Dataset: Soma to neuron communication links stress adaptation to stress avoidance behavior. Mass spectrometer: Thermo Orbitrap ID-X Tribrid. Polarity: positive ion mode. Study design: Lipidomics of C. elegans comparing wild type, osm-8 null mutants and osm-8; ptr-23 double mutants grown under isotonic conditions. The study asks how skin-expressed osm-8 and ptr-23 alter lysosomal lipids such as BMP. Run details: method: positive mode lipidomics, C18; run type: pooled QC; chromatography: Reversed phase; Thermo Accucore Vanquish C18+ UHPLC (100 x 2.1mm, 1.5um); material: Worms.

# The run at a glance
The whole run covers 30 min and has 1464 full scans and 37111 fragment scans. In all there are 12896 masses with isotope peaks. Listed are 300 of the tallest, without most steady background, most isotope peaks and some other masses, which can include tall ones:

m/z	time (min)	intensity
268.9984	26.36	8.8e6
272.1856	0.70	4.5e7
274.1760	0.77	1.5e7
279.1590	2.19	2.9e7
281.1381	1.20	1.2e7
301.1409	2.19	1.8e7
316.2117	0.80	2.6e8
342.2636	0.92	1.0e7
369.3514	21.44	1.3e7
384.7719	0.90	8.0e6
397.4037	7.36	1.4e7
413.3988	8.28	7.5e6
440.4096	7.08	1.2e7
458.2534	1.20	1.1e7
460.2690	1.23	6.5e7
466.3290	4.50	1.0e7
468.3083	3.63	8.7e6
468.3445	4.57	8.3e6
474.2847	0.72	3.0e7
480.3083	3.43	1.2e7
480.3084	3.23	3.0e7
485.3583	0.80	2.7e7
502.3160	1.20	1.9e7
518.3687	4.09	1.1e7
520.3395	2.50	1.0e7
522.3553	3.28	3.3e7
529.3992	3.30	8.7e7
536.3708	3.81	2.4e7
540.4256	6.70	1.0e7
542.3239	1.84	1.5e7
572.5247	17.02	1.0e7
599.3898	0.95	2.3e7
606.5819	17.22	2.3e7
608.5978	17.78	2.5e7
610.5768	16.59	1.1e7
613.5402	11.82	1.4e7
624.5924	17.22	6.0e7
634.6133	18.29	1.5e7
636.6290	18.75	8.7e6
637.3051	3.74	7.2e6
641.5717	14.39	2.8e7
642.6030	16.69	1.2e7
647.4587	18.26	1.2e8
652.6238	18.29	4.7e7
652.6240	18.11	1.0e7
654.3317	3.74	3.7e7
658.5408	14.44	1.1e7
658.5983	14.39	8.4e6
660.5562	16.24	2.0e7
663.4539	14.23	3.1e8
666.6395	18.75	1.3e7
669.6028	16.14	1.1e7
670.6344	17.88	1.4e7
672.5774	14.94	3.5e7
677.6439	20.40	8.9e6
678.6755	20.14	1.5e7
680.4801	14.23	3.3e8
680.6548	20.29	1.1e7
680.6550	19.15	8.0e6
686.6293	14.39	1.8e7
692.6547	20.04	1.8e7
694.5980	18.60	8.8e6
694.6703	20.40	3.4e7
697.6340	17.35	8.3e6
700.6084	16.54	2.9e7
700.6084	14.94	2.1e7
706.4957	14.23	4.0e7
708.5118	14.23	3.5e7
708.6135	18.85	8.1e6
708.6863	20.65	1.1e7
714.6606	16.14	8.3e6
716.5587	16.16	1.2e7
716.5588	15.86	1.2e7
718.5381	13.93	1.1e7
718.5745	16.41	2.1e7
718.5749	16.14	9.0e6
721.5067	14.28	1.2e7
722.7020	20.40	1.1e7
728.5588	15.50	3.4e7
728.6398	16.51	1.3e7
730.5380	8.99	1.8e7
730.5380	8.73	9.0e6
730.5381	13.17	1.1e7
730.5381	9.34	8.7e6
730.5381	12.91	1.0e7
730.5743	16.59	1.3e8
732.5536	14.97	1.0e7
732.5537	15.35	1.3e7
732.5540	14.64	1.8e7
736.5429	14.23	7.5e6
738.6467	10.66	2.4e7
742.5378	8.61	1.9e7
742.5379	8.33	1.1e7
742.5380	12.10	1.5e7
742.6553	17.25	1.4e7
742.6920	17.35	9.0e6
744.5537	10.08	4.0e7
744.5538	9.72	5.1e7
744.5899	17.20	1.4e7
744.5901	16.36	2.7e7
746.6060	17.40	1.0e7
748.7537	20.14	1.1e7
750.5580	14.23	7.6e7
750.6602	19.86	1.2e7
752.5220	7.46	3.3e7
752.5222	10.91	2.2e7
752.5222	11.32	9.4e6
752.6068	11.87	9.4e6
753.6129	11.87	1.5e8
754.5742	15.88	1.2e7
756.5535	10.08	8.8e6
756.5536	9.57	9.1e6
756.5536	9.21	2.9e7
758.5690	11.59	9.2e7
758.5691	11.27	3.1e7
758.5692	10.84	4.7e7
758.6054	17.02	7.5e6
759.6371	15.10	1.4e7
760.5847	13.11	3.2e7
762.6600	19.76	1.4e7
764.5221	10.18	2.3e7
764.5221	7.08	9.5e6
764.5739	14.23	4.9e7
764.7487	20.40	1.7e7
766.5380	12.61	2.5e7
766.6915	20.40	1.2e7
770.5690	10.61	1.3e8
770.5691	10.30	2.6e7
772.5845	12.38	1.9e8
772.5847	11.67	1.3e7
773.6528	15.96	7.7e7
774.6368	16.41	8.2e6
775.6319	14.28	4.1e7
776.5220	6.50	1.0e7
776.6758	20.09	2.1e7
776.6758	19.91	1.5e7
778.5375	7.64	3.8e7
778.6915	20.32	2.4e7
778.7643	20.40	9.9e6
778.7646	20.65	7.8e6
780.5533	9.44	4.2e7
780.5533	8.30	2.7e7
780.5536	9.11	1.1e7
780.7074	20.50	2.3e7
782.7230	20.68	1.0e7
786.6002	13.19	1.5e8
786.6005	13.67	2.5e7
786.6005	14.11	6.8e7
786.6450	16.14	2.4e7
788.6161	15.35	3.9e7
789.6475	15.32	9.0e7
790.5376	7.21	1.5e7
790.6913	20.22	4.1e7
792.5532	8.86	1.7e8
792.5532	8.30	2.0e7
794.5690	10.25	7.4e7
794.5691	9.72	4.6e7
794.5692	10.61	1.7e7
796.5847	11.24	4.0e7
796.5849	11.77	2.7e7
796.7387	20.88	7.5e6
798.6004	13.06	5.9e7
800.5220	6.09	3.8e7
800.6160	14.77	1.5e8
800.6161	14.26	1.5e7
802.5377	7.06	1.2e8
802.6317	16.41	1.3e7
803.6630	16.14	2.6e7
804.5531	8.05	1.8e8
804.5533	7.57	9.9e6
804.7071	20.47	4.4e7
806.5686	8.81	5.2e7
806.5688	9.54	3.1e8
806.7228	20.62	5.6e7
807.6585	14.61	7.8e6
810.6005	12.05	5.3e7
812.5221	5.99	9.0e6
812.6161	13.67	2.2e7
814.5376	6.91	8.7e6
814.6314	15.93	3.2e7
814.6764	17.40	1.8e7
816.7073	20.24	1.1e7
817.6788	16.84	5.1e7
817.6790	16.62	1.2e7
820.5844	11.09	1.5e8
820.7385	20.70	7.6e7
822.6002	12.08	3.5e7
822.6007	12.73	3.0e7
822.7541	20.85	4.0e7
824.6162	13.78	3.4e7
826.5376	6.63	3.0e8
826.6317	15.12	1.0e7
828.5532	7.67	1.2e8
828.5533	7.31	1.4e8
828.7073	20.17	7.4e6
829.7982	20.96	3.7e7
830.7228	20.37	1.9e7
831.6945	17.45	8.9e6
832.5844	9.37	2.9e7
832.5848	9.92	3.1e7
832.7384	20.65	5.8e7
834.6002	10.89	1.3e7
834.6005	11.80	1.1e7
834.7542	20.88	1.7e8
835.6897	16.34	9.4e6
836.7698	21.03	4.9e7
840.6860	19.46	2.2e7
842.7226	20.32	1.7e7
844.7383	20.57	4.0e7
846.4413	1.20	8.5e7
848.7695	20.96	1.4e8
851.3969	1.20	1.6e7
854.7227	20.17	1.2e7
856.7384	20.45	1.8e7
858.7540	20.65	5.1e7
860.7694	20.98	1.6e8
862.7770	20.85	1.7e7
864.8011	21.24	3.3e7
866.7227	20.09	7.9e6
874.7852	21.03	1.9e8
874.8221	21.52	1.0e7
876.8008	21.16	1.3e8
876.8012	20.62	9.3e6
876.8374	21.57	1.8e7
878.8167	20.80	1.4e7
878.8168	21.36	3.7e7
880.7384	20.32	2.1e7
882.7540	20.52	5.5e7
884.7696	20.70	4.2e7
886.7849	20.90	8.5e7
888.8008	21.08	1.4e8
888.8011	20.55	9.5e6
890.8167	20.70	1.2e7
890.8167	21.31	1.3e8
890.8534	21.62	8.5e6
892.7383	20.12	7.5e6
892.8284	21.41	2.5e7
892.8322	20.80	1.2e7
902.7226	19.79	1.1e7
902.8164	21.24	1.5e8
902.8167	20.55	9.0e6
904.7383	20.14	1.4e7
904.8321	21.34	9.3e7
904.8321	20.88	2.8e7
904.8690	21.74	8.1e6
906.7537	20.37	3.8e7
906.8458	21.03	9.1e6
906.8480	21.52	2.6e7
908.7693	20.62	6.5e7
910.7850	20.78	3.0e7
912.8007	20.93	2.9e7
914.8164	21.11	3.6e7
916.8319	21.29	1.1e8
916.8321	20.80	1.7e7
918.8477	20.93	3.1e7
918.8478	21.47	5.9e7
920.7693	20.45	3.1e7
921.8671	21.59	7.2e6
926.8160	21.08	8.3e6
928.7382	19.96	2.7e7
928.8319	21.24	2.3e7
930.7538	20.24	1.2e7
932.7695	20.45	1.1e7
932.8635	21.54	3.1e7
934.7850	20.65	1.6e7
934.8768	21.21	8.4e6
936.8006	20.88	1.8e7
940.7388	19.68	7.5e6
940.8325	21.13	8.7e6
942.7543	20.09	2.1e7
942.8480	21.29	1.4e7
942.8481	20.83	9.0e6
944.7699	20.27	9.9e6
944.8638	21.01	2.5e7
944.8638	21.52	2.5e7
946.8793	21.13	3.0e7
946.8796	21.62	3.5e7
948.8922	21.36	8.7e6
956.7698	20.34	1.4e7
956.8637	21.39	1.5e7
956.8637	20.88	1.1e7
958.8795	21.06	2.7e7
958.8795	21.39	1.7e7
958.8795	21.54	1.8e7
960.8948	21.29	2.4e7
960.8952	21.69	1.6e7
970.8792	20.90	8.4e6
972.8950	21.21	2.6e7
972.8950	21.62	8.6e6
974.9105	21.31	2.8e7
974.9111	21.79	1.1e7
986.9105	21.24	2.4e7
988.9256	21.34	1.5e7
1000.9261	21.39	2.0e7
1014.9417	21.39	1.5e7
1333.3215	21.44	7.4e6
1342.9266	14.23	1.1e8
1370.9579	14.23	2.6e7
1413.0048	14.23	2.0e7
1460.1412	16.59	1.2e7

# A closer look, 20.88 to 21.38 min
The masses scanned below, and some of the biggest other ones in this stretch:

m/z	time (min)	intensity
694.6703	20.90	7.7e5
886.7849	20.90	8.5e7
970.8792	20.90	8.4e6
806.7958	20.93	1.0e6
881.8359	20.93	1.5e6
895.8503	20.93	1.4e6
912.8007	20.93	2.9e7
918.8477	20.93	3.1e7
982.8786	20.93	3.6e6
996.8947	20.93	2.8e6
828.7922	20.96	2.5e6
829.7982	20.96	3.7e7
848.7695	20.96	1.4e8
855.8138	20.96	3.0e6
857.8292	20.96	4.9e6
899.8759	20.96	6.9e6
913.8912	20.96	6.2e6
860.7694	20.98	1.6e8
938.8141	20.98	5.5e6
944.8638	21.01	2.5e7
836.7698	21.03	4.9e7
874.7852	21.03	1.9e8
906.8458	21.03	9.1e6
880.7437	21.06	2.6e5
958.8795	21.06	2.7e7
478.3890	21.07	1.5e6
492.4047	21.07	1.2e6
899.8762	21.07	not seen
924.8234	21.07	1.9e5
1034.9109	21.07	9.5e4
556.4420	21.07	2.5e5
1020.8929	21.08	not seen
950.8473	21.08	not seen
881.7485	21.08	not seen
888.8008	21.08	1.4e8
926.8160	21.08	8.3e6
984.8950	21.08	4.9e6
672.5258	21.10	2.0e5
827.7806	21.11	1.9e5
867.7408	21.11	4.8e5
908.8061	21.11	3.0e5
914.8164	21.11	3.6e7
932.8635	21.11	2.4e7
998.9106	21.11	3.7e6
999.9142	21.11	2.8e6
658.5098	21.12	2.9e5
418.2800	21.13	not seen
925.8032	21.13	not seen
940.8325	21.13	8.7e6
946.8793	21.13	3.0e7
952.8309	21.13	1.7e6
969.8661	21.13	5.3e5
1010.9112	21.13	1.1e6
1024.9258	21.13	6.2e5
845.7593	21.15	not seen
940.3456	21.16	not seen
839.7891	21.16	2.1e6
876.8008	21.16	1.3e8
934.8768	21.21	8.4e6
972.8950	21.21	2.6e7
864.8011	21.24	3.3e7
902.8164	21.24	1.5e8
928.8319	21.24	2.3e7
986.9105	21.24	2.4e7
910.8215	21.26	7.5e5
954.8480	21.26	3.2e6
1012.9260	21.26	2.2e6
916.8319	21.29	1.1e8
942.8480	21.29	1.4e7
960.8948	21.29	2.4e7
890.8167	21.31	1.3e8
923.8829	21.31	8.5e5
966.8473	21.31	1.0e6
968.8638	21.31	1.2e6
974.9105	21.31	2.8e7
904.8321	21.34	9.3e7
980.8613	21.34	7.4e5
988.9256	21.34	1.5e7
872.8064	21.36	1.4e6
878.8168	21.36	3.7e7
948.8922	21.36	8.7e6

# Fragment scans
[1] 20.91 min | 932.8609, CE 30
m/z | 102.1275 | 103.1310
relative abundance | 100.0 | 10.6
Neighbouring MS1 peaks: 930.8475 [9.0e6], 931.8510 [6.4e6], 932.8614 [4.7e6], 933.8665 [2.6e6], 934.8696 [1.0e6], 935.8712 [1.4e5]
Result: Tentative composition C59H114NO6+. This scan alone may not settle the call. Estimated probability 0.74.

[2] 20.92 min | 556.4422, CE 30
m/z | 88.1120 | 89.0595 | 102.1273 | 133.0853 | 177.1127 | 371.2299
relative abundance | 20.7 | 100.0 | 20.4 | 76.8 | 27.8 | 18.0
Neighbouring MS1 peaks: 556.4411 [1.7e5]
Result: Composition C28H62NO9+; not identified further. Estimated probability 1.00. Likely class: Organooxygen compounds.
Peaks: m/z 89.0595 C4H9O2+ | m/z 133.0853 C6H13O3+ | m/z 177.1127 C8H17O4+

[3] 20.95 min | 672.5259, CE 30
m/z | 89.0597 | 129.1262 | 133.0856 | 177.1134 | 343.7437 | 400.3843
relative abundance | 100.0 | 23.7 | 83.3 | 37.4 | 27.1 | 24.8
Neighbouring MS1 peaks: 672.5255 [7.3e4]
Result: Likely formula C34H70O11 ([M+NH4]+, ion C34H74NO11+). This scan alone may not settle the call. Estimated probability 0.78.
Peaks: m/z 89.0597 C4H9O2+ | m/z 129.1262 C8H17O+ | m/z 133.0856 C6H13O3+
Candidates for C34H70O11 [M+NH4]+, with the chance of each: CCCCCCCCCCCCCCOCCOCCOCCOCCOCCOCCOCCOCCOCCOCCO 0.32 | none of these 0.68

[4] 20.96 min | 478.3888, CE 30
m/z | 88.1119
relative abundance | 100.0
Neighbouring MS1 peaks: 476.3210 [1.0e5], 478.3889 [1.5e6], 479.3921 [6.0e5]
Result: Composition C29H52NO4+; not identified further. Estimated probability 0.94. Likely class: Steroids and steroid derivatives.
Peaks: m/z 88.1119 C5H14N+

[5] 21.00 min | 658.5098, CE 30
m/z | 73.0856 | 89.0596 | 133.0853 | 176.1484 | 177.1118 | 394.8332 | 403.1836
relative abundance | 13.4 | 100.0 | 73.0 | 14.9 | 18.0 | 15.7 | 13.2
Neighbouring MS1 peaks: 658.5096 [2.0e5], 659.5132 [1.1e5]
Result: Likely formula C33H68O11 ([M+NH4]+, ion C33H72NO11+). Estimated probability 0.92. Likely class: Organooxygen compounds.
Peaks: m/z 89.0596 C4H9O2+ | m/z 133.0853 C6H13O3+ | m/z 177.1118 C8H17O4+

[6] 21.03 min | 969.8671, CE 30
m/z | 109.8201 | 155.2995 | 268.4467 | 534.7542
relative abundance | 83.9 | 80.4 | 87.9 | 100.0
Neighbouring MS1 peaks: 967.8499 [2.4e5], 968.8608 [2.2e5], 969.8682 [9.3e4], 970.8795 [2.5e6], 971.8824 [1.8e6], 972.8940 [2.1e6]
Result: Tentative composition C62H114NO6+. What was isolated is the M+1 isotope of that ion.

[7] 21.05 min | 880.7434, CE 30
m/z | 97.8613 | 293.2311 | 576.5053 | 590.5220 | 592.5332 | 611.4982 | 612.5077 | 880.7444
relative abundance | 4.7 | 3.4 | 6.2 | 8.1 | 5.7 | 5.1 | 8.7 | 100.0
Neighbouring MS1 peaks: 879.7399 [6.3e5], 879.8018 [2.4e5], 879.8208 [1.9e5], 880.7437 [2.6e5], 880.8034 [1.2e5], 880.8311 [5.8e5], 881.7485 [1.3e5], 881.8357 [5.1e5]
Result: Tentative composition C55H100NaO6+. The spectrum may be mixed.

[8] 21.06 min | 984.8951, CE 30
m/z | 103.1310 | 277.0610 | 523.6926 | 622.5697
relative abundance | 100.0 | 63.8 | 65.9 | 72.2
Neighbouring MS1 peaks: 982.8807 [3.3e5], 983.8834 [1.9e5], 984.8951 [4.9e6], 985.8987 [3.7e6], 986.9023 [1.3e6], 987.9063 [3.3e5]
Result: Tentative composition C63H118NO6+. Some main peaks are unassigned, so the spectrum may be mixed.

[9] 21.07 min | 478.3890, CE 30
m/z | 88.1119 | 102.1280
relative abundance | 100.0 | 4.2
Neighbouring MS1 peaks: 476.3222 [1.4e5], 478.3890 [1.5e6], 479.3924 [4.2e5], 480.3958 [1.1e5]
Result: Composition C29H52NO4+; not identified further. Estimated probability 0.92.
Peaks: m/z 88.1119 C5H14N+ | m/z 102.1280 C6H16N+

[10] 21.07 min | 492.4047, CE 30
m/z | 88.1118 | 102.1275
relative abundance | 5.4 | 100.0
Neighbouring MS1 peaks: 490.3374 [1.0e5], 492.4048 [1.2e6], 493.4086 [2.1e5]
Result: Tentative composition C30H54NO4+. Estimated probability 0.65.
Peaks: m/z 88.1118 C5H14N+ | m/z 102.1275 C6H16N+

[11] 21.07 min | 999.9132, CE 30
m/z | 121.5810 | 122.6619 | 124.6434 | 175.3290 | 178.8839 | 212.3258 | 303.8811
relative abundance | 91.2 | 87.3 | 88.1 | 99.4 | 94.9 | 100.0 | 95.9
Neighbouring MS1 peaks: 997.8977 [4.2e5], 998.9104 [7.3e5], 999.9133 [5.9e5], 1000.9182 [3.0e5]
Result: Tentative composition C64H120NO6+. What was isolated is the M+1 isotope of that ion.

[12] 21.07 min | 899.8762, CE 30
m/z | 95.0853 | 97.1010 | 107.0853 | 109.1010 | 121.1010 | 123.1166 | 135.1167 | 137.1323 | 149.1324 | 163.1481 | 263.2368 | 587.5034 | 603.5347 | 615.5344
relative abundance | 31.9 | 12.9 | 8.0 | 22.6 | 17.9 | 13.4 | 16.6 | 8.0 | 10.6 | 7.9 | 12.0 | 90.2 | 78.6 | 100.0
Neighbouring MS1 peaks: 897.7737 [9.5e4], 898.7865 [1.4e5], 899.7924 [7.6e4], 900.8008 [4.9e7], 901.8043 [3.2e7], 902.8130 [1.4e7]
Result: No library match. No confident formula. Low-mass fragments fit 163.1481 C12H19+, 149.1324 C11H17+, 137.1323 C10H17+, 135.1167 C10H15+, 123.1166 C9H15+, 121.1010 C9H13+, 109.1010 C8H13+, 107.0853 C8H11+, 97.1010 C7H13+, 95.0853 C7H11+.

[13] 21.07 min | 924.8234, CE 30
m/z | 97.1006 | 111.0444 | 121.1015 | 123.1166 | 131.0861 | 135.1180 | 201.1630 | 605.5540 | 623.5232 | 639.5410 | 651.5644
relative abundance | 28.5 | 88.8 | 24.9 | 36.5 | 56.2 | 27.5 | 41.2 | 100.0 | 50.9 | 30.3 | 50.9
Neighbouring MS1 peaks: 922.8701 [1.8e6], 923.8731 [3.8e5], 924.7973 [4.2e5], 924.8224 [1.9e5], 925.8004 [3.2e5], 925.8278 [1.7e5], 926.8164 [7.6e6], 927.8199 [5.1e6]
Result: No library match. No confident formula. Low-mass fragments fit 123.1166 C9H15+, 97.1006 C7H13+. The spectrum may be mixed.

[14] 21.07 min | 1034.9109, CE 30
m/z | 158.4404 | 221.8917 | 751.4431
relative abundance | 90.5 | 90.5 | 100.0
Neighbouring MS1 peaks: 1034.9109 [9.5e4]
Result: Tentative composition C67H120NO6+. This scan alone may not settle the call. Some main peaks are unassigned, so the spectrum may be mixed.

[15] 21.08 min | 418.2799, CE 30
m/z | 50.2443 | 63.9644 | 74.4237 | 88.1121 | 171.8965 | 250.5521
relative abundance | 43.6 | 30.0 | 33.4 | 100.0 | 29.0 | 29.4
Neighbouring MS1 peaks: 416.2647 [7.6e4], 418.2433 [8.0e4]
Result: Tentative composition C21H40NO7+. Some main peaks are unassigned, so the spectrum may be mixed.

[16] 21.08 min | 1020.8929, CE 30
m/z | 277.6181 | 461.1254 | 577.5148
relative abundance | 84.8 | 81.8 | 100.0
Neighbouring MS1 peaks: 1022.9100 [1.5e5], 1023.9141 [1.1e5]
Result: Tentative composition C66H118NO6+. This scan alone may not settle the call.

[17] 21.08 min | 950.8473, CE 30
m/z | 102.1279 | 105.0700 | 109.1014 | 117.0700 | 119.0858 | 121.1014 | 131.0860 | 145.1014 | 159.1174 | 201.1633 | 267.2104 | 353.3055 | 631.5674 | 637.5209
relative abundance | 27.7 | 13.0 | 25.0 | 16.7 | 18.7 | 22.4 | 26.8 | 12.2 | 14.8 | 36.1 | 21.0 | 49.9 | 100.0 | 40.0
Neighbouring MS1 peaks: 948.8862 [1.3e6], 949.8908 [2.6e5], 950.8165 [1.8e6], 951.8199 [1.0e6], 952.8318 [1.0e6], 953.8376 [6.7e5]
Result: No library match. No confident formula. Low-mass fragments fit 145.1014 C11H13+, 121.1014 C9H13+, 117.0700 C9H9+, 109.1014 C8H13+, 105.0700 C8H9+, 102.1279 C6H16N+.

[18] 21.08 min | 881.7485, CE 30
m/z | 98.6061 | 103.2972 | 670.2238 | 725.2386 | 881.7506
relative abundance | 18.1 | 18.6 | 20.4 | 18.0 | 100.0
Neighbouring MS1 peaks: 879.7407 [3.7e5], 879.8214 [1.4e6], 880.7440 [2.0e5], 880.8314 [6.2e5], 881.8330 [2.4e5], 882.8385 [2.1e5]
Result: Tentative composition C55H100NaO6+. What was isolated is the M+2 isotope of that ion.

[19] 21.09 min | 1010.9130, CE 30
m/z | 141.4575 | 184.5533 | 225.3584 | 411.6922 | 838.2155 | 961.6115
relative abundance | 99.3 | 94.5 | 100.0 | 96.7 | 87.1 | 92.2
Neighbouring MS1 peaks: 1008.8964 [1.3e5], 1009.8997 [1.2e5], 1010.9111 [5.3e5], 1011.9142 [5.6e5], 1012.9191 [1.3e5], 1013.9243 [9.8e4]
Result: Tentative composition C65H120NO6+. This scan alone may not settle the call. Some main peaks are unassigned, so the spectrum may be mixed.

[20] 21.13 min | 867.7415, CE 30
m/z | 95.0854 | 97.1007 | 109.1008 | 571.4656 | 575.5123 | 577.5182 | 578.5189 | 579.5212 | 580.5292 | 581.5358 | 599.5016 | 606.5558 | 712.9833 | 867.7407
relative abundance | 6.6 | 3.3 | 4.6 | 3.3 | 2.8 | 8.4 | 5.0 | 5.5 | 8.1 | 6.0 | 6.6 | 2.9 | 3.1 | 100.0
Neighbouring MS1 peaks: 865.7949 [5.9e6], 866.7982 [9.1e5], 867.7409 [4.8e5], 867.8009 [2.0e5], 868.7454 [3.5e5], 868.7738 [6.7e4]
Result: Tentative composition C54H100NaO6+.

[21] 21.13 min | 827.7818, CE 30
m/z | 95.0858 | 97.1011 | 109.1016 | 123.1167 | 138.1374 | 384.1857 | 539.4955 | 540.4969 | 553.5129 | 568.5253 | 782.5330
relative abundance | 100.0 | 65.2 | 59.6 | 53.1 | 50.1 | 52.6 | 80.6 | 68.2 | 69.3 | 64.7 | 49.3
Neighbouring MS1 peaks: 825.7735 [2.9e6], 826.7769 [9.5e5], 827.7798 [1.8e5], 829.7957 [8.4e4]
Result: Tentative composition C50H103N2O6+. This ion alone may not settle the call.

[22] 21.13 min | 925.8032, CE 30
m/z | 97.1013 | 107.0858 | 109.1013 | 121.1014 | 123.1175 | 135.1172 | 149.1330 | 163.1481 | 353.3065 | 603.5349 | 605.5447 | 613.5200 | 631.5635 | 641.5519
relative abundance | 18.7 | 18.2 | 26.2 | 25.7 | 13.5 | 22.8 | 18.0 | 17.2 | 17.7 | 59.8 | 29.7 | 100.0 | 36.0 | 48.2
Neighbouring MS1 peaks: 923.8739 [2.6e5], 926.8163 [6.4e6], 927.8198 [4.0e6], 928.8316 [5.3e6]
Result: Tentative composition C59H106NO6+. Estimated probability 0.78. Likely class: Glycerolipids. What was isolated is the M+1 isotope of that ion.

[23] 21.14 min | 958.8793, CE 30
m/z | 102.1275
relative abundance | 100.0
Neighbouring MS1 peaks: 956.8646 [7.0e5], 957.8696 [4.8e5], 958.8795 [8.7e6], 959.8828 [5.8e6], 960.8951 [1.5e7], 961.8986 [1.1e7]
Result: Tentative composition C61H116NO6+. Estimated probability 0.67.

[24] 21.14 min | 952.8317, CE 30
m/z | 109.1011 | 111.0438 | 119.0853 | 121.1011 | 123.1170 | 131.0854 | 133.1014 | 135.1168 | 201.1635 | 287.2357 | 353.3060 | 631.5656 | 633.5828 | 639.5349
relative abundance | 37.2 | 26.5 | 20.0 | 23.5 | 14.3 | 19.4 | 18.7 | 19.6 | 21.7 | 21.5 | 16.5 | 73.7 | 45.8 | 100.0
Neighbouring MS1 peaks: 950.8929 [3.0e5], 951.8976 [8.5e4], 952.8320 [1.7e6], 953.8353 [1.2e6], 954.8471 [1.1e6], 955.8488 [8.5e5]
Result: Composition C61H110NO6+; not identified further. Estimated probability 1.00. Likely class: Glycerolipids.
Peaks: m/z 109.1011 C8H13+ | m/z 111.0438 C6H7O2+ | m/z 119.0853 C9H11+ | m/z 121.1011 C9H13+ | m/z 123.1170 C9H15+ | m/z 131.0854 C10H11+ | m/z 133.1014 C10H13+ | m/z 135.1168 C10H15+ | m/z 201.1635 C15H21+ | m/z 287.2357 C20H31O+ | m/z 631.5656 C41H75O4+ | m/z 633.5828 C44H75NO+• | m/z 639.5349 C42H71O4+

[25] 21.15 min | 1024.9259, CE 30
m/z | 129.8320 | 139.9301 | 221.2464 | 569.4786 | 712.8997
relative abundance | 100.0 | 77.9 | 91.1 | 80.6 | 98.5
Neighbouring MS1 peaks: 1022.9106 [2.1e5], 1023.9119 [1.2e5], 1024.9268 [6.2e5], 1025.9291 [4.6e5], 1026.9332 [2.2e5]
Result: Tentative composition C66H122NO6+. This scan alone may not settle the call. Some main peaks are unassigned, so the spectrum may be mixed.

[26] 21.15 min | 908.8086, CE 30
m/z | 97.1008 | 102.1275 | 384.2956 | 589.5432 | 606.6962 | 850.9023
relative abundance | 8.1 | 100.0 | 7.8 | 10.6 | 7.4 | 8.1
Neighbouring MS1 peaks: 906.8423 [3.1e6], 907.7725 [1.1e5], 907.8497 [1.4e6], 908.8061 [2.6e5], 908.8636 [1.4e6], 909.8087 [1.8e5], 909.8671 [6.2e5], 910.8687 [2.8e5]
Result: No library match. No confident formula. Low-mass fragments fit 102.1275 C6H16N+, 97.1008 C7H13+. The spectrum may be mixed.

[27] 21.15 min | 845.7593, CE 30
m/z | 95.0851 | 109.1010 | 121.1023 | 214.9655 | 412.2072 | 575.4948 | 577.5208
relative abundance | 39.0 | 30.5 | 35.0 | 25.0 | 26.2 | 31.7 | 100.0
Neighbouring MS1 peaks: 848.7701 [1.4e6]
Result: Composition C54H101O6+; not identified further.

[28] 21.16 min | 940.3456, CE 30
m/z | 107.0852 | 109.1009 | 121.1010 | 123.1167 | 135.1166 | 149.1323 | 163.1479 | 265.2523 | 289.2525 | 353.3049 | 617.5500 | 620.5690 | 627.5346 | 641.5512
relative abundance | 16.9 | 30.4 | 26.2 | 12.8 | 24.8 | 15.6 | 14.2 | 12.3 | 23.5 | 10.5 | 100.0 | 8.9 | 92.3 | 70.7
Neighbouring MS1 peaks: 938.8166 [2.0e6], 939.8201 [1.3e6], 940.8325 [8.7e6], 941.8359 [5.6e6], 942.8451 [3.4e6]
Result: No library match. No confident formula. Low-mass fragments fit 163.1479 C12H19+, 149.1323 C11H17+, 135.1166 C10H15+, 123.1167 C9H15+, 121.1010 C9H13+, 109.1009 C8H13+, 107.0852 C8H11+.

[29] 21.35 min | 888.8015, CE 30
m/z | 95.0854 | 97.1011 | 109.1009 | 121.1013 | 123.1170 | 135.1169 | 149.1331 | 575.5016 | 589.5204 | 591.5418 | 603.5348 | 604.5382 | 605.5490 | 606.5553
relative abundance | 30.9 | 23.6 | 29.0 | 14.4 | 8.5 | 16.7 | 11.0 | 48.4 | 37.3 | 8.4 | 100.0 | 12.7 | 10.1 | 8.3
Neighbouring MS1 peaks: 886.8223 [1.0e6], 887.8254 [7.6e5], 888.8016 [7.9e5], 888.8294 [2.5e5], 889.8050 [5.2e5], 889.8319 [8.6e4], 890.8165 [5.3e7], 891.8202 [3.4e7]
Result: Lipid: TG 53:3 (C56H102O6, [M+NH4]+). Only the total of carbons and double bonds is known.
Peaks: m/z 95.0854 C7H11+ | m/z 97.1011 C7H13+ | m/z 109.1009 C8H13+ | m/z 121.1013 C9H13+ | m/z 123.1170 C9H15+ | m/z 135.1169 C10H15+ | m/z 149.1331 C11H17+ | m/z 575.5016 C37H67O4+ | m/z 603.5348 C39H71O4+ | m/z 605.5490 C39H73O4+

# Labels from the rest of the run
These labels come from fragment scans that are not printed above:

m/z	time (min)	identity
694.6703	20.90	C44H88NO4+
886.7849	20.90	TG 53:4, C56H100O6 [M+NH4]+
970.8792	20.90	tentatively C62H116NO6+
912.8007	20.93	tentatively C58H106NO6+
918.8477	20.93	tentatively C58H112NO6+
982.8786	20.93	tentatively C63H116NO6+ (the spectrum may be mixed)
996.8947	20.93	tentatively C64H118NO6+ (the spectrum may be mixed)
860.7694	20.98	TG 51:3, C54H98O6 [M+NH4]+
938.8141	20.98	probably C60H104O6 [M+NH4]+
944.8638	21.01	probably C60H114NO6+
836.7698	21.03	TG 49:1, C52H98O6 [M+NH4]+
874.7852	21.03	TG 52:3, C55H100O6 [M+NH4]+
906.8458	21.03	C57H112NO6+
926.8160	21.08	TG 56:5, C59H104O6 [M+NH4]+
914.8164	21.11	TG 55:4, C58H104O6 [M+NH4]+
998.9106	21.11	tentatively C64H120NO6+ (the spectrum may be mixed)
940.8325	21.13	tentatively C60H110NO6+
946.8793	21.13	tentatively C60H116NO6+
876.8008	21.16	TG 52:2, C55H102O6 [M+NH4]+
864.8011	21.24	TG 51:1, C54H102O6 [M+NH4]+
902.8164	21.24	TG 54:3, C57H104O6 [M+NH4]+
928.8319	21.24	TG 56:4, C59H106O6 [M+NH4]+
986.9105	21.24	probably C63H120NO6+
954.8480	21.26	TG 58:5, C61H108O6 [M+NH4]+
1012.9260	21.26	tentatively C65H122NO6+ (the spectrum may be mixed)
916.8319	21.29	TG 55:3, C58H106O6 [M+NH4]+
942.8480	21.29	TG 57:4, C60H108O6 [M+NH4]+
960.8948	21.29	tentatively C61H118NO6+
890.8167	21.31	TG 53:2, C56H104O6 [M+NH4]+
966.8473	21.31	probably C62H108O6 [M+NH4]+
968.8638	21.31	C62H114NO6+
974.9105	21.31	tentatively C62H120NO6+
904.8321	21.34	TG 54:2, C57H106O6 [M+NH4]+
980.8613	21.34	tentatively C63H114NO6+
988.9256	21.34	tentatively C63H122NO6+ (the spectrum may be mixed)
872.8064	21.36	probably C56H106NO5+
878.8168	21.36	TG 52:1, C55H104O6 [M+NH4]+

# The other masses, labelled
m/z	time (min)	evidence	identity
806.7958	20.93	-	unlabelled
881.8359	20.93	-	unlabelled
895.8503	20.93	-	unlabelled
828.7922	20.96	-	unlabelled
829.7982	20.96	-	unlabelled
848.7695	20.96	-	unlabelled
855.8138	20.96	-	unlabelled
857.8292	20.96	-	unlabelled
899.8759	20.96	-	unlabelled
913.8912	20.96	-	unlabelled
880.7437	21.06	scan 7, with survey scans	probably an isotope peak of 879.7403
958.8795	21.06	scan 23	tentatively C61H116NO6+
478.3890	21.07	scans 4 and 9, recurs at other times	C29H52NO4+ (perhaps background, or a peak's tail)
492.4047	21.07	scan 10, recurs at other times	tentatively C30H54NO4+ (perhaps background, or a peak's tail)
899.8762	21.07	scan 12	unlabelled
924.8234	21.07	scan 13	unlabelled
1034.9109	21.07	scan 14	tentatively C67H120NO6+ (the spectrum may be mixed)
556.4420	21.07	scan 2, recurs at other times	C28H62NO9+ (perhaps background, or a peak's tail)
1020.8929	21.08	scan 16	tentatively C66H118NO6+ (not in the survey scan, so doubtful)
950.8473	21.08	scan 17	unlabelled
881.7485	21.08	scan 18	perhaps an isotope peak of C55H100NaO6+ (not in the survey scan, so doubtful)
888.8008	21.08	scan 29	TG 53:3, C56H102O6 [M+NH4]+
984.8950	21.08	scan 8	tentatively C63H118NO6+ (the spectrum may be mixed)
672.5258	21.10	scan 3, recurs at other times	probably C34H70O11 [M+NH4]+ (perhaps background, or a peak's tail)
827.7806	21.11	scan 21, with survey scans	probably an isotope peak of 824.7703, and not the ion that its scan alone suggests
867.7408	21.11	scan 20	tentatively C54H100NaO6+
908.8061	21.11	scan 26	unlabelled
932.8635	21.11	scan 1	tentatively C59H114NO6+
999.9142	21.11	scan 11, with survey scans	probably an isotope peak of 998.9106
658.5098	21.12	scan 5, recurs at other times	probably C33H68O11 [M+NH4]+ (perhaps background, or a peak's tail)
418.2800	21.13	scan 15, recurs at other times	tentatively C21H40NO7+ (the spectrum may be mixed) (not in the survey scan, so doubtful) (perhaps background, or a peak's tail)
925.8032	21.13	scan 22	perhaps an isotope peak of C59H106NO6+ (not in the survey scan, so doubtful)
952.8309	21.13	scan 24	C61H110NO6+
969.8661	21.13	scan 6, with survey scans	probably an isotope peak of 968.8632
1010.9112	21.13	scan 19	tentatively C65H120NO6+ (the spectrum may be mixed)
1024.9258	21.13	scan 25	tentatively C66H122NO6+ (the spectrum may be mixed)
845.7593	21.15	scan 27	probably C54H101O6+ (not in the survey scan, so doubtful)
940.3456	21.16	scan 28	unlabelled
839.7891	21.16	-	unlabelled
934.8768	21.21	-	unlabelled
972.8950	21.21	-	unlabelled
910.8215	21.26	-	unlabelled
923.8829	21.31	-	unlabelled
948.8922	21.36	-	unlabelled